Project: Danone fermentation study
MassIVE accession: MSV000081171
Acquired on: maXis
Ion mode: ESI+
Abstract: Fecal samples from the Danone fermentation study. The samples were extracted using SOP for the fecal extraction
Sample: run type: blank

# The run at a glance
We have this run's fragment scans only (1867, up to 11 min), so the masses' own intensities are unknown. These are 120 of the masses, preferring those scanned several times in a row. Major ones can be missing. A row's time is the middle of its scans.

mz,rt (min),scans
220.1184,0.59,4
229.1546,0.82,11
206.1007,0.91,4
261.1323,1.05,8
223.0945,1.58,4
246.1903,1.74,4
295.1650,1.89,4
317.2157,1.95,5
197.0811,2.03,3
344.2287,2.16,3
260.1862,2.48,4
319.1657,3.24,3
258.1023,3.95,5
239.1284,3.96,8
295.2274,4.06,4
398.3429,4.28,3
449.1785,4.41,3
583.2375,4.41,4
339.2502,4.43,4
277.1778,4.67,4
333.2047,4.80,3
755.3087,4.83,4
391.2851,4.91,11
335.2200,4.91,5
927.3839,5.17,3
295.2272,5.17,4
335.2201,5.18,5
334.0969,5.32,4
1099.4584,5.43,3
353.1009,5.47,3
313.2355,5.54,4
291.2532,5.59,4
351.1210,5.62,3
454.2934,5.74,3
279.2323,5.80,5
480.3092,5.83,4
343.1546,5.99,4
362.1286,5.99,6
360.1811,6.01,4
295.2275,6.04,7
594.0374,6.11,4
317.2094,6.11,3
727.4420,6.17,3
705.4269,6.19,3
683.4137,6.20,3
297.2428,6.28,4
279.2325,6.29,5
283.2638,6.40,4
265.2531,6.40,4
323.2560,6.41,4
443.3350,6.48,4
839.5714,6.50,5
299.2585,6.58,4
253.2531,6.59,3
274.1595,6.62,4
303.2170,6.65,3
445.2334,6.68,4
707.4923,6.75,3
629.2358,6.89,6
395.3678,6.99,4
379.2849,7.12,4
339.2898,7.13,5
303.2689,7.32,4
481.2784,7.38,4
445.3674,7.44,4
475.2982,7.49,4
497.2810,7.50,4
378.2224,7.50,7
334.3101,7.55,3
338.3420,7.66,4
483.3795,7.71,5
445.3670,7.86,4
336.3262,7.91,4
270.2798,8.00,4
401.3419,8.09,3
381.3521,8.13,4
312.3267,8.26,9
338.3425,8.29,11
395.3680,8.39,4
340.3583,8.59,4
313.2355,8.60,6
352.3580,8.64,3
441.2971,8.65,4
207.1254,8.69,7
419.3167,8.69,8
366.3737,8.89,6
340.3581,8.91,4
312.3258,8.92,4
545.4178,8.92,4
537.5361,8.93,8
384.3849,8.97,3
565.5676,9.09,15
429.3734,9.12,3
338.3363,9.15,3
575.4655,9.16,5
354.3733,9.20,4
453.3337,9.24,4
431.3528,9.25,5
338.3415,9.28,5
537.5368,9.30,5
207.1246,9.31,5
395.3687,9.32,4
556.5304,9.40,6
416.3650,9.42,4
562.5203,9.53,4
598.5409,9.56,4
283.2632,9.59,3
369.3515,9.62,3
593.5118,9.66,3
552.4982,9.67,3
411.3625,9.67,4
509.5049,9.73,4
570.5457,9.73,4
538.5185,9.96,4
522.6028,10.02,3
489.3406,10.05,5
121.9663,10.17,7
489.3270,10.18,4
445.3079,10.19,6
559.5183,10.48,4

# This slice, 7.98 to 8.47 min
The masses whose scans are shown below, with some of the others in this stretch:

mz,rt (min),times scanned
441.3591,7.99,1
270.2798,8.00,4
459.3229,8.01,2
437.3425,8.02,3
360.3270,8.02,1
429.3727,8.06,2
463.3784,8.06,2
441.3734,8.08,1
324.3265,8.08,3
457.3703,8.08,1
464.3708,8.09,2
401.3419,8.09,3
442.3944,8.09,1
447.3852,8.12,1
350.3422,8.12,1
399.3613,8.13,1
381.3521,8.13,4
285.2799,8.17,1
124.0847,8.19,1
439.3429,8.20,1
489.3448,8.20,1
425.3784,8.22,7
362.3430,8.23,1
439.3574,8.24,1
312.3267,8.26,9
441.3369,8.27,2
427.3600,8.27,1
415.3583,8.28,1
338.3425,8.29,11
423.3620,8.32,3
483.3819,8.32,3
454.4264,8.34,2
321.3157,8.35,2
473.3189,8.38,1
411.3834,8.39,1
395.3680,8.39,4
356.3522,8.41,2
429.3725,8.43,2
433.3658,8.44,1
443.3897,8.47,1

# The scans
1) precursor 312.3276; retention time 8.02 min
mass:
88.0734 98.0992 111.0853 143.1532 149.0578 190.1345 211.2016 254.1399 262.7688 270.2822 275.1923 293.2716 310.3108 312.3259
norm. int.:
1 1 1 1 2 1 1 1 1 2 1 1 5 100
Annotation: Tentative composition C20H42NO+. This spectrum alone may not be enough to confirm it.

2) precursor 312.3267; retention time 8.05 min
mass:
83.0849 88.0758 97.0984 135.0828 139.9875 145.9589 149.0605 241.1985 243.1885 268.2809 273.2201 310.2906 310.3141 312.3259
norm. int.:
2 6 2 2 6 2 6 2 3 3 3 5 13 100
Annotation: Tentative composition C20H42NO+.

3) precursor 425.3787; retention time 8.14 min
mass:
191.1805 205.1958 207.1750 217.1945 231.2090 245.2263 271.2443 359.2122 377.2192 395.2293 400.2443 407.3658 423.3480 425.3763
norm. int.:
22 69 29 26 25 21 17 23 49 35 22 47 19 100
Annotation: Unassigned.

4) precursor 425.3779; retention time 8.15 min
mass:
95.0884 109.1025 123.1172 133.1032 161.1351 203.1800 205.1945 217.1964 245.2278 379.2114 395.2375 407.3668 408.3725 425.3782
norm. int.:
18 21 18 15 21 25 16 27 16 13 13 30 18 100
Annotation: Ion formula C30H49O+; adduct and structure open.

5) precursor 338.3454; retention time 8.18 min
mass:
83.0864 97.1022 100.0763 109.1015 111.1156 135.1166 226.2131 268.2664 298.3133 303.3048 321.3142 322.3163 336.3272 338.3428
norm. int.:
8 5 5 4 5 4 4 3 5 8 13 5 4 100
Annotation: Small ions: 135.1166 C10H15+, 109.1015 C8H13+, 100.0763 C5H10NO+, 97.1022 C7H13+, 83.0864 C6H11+.

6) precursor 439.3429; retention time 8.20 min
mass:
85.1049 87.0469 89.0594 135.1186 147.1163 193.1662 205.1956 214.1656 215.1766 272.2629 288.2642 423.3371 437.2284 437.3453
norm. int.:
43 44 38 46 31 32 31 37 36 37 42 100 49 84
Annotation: Small ions: 89.0594 C4H9O2+. Commonly read as 89.0594 (polyethylene glycol unit), though other structures fit.

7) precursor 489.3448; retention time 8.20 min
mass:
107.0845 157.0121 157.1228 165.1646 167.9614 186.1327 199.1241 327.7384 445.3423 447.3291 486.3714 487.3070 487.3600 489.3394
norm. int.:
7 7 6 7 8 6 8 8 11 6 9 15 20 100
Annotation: Small ions: 165.1646 C12H21+.

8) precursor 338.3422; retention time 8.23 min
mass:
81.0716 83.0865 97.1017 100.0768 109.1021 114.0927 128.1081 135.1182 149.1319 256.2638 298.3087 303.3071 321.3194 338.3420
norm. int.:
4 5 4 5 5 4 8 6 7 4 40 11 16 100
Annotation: Ion formula C22H44NO+; adduct and structure open.

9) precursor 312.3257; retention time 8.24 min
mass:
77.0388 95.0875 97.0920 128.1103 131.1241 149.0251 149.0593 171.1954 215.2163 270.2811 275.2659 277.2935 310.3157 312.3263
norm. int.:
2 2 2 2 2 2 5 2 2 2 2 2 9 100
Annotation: Ion formula C20H42NO+; adduct and structure open. A better scan would help confirm this.

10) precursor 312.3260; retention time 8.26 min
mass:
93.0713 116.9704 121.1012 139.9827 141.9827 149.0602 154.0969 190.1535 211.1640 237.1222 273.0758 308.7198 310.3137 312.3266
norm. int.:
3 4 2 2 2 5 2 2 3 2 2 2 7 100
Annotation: Ion formula C20H42NO+; adduct and structure open. A better scan would help confirm this.

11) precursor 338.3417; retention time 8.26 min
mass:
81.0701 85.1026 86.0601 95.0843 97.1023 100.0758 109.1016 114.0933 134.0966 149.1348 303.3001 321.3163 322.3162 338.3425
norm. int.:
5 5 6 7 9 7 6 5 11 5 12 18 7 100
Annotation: Likely the lipid FA 22:1 amide (C22H43NO, [M+H]+).

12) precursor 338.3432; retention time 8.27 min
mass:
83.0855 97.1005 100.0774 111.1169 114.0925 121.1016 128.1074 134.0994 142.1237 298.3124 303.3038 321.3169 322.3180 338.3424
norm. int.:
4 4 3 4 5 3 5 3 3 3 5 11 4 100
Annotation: Tentatively the lipid FA 22:1 amide (C22H43NO, [M+H]+).
Annotated peaks: 83.0855 C6H11+; 111.1169 C8H15+; 114.0925 C6H12NO+; 121.1016 C9H13+; 128.1074 C7H14NO+; 142.1237 C8H16NO+; 298.3124 C19H40NO+ loss of C3H4; 321.3169 C22H41O+ loss of NH3; 338.3424 C22H44NO+ precursor

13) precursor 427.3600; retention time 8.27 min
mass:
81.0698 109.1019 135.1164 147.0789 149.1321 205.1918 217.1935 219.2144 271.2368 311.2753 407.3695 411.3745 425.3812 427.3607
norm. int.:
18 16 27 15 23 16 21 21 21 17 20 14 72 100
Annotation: Small ions: 109.1019 C8H13+, 81.0698 C6H9+.

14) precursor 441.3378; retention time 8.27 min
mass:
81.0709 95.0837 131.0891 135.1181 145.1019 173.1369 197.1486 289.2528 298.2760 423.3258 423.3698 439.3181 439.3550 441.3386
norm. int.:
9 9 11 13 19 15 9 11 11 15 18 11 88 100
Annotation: Tentative composition C29H45O3+.

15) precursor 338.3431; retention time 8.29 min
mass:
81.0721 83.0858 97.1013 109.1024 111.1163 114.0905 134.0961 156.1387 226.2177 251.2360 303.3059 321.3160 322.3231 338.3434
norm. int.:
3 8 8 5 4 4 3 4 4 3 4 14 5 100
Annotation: Tentatively the lipid FA 22:1 amide (C22H43NO, [M+H]+).
Annotated peaks: 83.0858 C6H11+; 97.1013 C7H13+; 109.1024 C8H13+; 156.1387 C9H18NO+; 226.2177 C14H28NO+; 303.3059 C22H39+ loss of H2O + NH3; 321.3160 C22H41O+ loss of NH3; 338.3434 C22H44NO+ precursor

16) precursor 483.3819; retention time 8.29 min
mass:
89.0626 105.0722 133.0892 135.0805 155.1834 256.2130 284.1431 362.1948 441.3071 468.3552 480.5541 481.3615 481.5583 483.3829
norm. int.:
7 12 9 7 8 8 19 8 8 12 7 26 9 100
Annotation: No confident match or formula.

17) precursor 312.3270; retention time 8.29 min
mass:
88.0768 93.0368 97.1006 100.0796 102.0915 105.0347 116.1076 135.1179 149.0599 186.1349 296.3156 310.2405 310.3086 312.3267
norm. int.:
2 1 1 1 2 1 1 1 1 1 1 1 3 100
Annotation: Ion C20H42NO+, likely [M+H]+ of C20H41NO; structure open.

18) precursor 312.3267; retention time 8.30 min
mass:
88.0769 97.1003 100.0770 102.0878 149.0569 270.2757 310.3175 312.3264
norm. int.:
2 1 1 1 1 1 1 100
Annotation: Ion formula C20H42NO+; adduct and structure open.

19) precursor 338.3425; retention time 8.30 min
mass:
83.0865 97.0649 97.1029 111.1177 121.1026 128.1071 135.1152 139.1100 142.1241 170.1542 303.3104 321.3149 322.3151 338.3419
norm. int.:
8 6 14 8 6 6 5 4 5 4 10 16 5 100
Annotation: Likely the lipid FA 22:1 amide (C22H43NO, [M+H]+).

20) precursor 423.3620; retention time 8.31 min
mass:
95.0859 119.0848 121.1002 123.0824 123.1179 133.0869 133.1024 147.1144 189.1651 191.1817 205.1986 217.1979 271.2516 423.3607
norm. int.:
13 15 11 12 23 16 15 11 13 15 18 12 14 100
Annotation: Small ions: 133.1024 C10H13+, 133.0869 C6H13O3+, 123.1179 C9H15+, 95.0859 C7H11+. Commonly read as 133.0869 (polyethylene glycol unit), though other structures fit.

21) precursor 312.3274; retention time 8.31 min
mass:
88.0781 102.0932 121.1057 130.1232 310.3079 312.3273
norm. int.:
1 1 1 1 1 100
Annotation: Ion C20H42NO+, likely [M+H]+ of C20H41NO; structure open.

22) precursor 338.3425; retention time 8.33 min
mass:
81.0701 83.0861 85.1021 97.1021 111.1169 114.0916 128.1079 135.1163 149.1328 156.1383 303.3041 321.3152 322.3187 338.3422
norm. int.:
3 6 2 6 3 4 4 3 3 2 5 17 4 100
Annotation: Ion formula C22H44NO+; adduct and structure open. Class: Fatty Acyls.
Annotated peaks: 81.0701 C6H9+; 83.0861 C6H11+; 85.1021 C6H13+; 97.1021 C7H13+; 111.1169 C8H15+; 114.0916 C6H12NO+; 128.1079 C7H14NO+; 149.1328 C11H17+; 156.1383 C9H18NO+; 321.3152 C22H41O+ loss of NH3; 338.3422 C22H44NO+ precursor

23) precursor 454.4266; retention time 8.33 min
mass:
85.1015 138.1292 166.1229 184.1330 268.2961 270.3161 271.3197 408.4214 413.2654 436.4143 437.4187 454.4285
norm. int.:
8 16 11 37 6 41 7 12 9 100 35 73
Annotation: Tentative composition C28H56NO3+. A better scan would help confirm this.

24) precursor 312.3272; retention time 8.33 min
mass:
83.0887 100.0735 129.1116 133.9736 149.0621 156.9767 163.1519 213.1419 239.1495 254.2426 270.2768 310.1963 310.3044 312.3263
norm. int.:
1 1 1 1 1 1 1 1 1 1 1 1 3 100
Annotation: Tentative composition C20H42NO+.

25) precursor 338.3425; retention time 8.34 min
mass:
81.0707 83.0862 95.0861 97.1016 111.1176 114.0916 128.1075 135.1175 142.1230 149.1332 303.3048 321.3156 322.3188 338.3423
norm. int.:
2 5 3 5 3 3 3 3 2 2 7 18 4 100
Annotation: Ion formula C22H44NO+; adduct and structure open. Class: Fatty Acyls.
Annotated peaks: 81.0707 C6H9+; 83.0862 C6H11+; 95.0861 C7H11+; 97.1016 C7H13+; 111.1176 C8H15+; 114.0916 C6H12NO+; 128.1075 C7H14NO+; 135.1175 C10H15+; 142.1230 C8H16NO+; 149.1332 C11H17+; 303.3048 C22H39+ loss of H2O + NH3; 321.3156 C22H41O+ loss of NH3; 338.3423 C22H44NO+ precursor

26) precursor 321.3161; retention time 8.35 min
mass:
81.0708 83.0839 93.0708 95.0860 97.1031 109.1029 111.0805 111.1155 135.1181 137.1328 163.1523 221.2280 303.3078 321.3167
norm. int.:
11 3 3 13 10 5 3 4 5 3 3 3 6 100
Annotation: Comes out with scan 11, and together they fit one molecule, C22H43NO, as [M+H]+ there and [M+H-NH3]+ here. The ion is then C22H41O+.
Annotated peaks: 81.0708 C6H9+; 93.0708 C7H9+; 95.0860 C7H11+; 111.0805 C7H11O+; 135.1181 C10H15+; 137.1328 C10H17+; 221.2280 C16H29+; 303.3078 C22H39+ loss of H2O; 321.3167 C22H41O+ precursor

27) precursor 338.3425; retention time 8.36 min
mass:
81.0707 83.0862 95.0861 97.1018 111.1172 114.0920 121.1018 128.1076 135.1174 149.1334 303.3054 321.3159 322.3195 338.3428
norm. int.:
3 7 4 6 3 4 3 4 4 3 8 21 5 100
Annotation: Ion formula C22H44NO+; adduct and structure open. Class: Fatty Acyls.
Annotated peaks: 81.0707 C6H9+; 83.0862 C6H11+; 95.0861 C7H11+; 97.1018 C7H13+; 111.1172 C8H15+; 114.0920 C6H12NO+; 121.1018 C9H13+; 128.1076 C7H14NO+; 135.1174 C10H15+; 149.1334 C11H17+; 303.3054 C22H39+ loss of H2O + NH3; 321.3159 C22H41O+ loss of NH3; 338.3428 C22H44NO+ precursor

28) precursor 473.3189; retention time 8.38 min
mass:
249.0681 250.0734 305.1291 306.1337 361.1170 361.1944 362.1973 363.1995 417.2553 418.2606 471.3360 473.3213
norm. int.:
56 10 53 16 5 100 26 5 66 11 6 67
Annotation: Ion C29H46O3P+, likely [M+H]+ of C29H45O3P; structure open. Class: Benzene and substituted derivatives.
Annotated peaks: 249.0681 C13H14O3P+; 361.1944 C21H30O3P+; 417.2553 C25H38O3P+ loss of C4H8; 473.3213 C29H46O3P+ precursor
Ranked candidates for C29H45O3P [M+H]+: CC(C)(C)c1ccc(OP(C)(=O)Oc2ccc(C(C)(C)C)cc2C(C)(C)C)c(C(C)(C)C)c1: 0.25; bis(2,4-ditert-butylphenyl) methyl phosphite, COP(Oc1ccc(C(C)(C)C)cc1C(C)(C)C)Oc1ccc(C(C)(C)C)cc1C(C)(C)C: 0.14; Cc1cc(C(C)(C)C)c(OP(O)Oc2ccc(C(C)(C)C)cc2C(C)(C)C)c(C(C)(C)C)c1: 0.11; not listed: 0.50

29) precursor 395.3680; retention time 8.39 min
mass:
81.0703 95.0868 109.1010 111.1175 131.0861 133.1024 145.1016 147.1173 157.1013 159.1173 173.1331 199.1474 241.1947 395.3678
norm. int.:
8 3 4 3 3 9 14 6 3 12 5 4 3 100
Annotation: Tentative composition C29H47+. Class: Steroids and steroid derivatives.
Annotated peaks: 81.0703 C6H9+; 95.0868 C7H11+; 109.1010 C8H13+; 111.1175 C8H15+; 131.0861 C10H11+; 133.1024 C10H13+; 145.1016 C11H13+; 147.1173 C11H15+; 157.1013 C12H13+; 159.1173 C12H15+; 173.1331 C13H17+; 395.3678 C29H47+ precursor
Ranked candidates: Ikshusterol, CCC(CCC(C)C1CCC2C3C(O)C=C4CC(O)CCC4(C)C3CCC12C)C(C)C as [M+H-2H2O]+: 0.19; Stigmast-4-ene-3,6-diol, CCC(CCC(C)C1CCC2C3CC(O)C4=CC(O)CCC4(C)C3CCC12C)C(C)C as [M+H-2H2O]+: 0.04; CCC(CCC(C)C1CCC2C3C=CC4=CC=CCC4(C)C3CCC12C)C(C)C as [M+H]+: 0.04; not listed: 0.73

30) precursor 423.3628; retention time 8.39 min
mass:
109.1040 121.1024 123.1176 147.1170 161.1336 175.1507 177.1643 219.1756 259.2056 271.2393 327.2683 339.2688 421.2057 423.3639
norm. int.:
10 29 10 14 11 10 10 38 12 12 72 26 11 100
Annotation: Ion C30H47O+, likely [M+H]+ of C30H46O; structure open.
Annotated peaks: 121.1024 C9H13+; 123.1176 C9H15+; 147.1170 C11H15+; 161.1336 C12H17+; 177.1643 C13H21+; 219.1756 C15H23O+; 259.2056 C18H27O+; 327.2683 C23H35O+ loss of C7H12; 339.2688 C24H35O+ loss of C6H12; 423.3639 C30H47O+ precursor

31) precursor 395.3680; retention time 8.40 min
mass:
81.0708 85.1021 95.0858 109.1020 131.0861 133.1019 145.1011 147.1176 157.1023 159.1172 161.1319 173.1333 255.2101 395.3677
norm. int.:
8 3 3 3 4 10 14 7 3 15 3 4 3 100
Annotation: Tentative composition C29H47+. Class: Steroids and steroid derivatives.
Annotated peaks: 81.0708 C6H9+; 85.1021 C6H13+; 95.0858 C7H11+; 109.1020 C8H13+; 131.0861 C10H11+; 133.1019 C10H13+; 145.1011 C11H13+; 147.1176 C11H15+; 157.1023 C12H13+; 159.1172 C12H15+; 173.1333 C13H17+; 395.3677 C29H47+ precursor
Ranked candidates: Ikshusterol, CCC(CCC(C)C1CCC2C3C(O)C=C4CC(O)CCC4(C)C3CCC12C)C(C)C as [M+H-2H2O]+: 0.19; Stigmast-4-ene-3,6-diol, CCC(CCC(C)C1CCC2C3CC(O)C4=CC(O)CCC4(C)C3CCC12C)C(C)C as [M+H-2H2O]+: 0.04; CCC(CCC(C)C1CCC2C3C=CC4=CC=CCC4(C)C3CCC12C)C(C)C as [M+H]+: 0.04; not listed: 0.73

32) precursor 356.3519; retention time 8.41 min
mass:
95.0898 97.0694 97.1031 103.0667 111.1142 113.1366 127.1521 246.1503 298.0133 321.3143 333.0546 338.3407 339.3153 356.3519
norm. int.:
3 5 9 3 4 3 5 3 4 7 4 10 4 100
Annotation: Tentative composition C22H46NO2+.

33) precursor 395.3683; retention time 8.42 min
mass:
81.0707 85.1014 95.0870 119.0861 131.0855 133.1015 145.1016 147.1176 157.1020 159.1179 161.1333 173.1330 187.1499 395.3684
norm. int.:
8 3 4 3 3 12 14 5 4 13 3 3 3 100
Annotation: Tentative composition C29H47+. Class: Steroids and steroid derivatives.
Annotated peaks: 81.0707 C6H9+; 85.1014 C6H13+; 119.0861 C9H11+; 131.0855 C10H11+; 133.1015 C10H13+; 145.1016 C11H13+; 147.1176 C11H15+; 157.1020 C12H13+; 159.1179 C12H15+; 161.1333 C12H17+; 173.1330 C13H17+; 187.1499 C14H19+; 395.3684 C29H47+ precursor
Ranked candidates: Ikshusterol, CCC(CCC(C)C1CCC2C3C(O)C=C4CC(O)CCC4(C)C3CCC12C)C(C)C as [M+H-2H2O]+: 0.19; Stigmast-4-ene-3,6-diol, CCC(CCC(C)C1CCC2C3CC(O)C4=CC(O)CCC4(C)C3CCC12C)C(C)C as [M+H-2H2O]+: 0.04; CCC(CCC(C)C1CCC2C3C=CC4=CC=CCC4(C)C3CCC12C)C(C)C as [M+H]+: 0.04; not listed: 0.73

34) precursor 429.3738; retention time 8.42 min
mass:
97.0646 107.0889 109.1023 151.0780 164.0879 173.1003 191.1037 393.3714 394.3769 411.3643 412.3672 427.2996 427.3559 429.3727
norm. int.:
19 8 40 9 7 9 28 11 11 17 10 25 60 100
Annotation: Tentative composition C29H49O2+.

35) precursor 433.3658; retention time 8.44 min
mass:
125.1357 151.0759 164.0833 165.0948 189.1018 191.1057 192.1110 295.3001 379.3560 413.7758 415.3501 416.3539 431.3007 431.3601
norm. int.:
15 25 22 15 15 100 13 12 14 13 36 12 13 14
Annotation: Unknown.

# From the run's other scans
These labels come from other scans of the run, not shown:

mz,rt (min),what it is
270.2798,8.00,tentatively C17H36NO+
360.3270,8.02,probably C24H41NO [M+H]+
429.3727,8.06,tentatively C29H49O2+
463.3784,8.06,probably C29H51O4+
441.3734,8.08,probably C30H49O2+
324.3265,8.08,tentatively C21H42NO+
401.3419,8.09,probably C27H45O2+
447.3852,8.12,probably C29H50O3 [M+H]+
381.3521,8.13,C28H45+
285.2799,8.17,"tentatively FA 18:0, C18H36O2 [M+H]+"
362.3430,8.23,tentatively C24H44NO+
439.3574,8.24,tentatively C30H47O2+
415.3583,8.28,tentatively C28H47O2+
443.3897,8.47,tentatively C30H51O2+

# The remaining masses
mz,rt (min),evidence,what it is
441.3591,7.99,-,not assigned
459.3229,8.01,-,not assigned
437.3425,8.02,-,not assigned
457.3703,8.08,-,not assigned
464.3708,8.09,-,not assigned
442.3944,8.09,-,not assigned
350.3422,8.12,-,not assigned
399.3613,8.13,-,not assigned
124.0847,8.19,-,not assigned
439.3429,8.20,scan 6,not assigned
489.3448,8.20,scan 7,not assigned
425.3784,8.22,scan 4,probably C30H49O+
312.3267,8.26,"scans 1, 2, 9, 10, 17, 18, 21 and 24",probably C20H41NO [M+H]+
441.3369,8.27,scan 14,tentatively C29H45O3+
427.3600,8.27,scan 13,not assigned
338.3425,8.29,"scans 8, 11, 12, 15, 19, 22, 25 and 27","likely FA 22:1 amide, C22H43NO [M+H]+, usually a lab contaminant"
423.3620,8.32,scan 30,probably C30H46O [M+H]+
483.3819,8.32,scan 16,not assigned
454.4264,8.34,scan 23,tentatively C28H56NO3+
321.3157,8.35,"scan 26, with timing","probably [M+H-NH3]+ of the molecule that gives 338.3425 (likely FA 22:1 amide), usually a lab contaminant"
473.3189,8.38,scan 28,probably C29H45O3P [M+H]+
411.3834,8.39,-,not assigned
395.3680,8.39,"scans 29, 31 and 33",tentatively C29H47+
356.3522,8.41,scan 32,tentatively C22H46NO2+
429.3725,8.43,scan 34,tentatively C29H49O2+
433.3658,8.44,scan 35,not assigned

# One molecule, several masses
- At 8.29 min, 2 masses probably come from one molecule, likely FA 22:1 amide (C22H43NO), usually a lab contaminant: 338.3425 [M+H]+ and 321.3157 [M+H-NH3]+.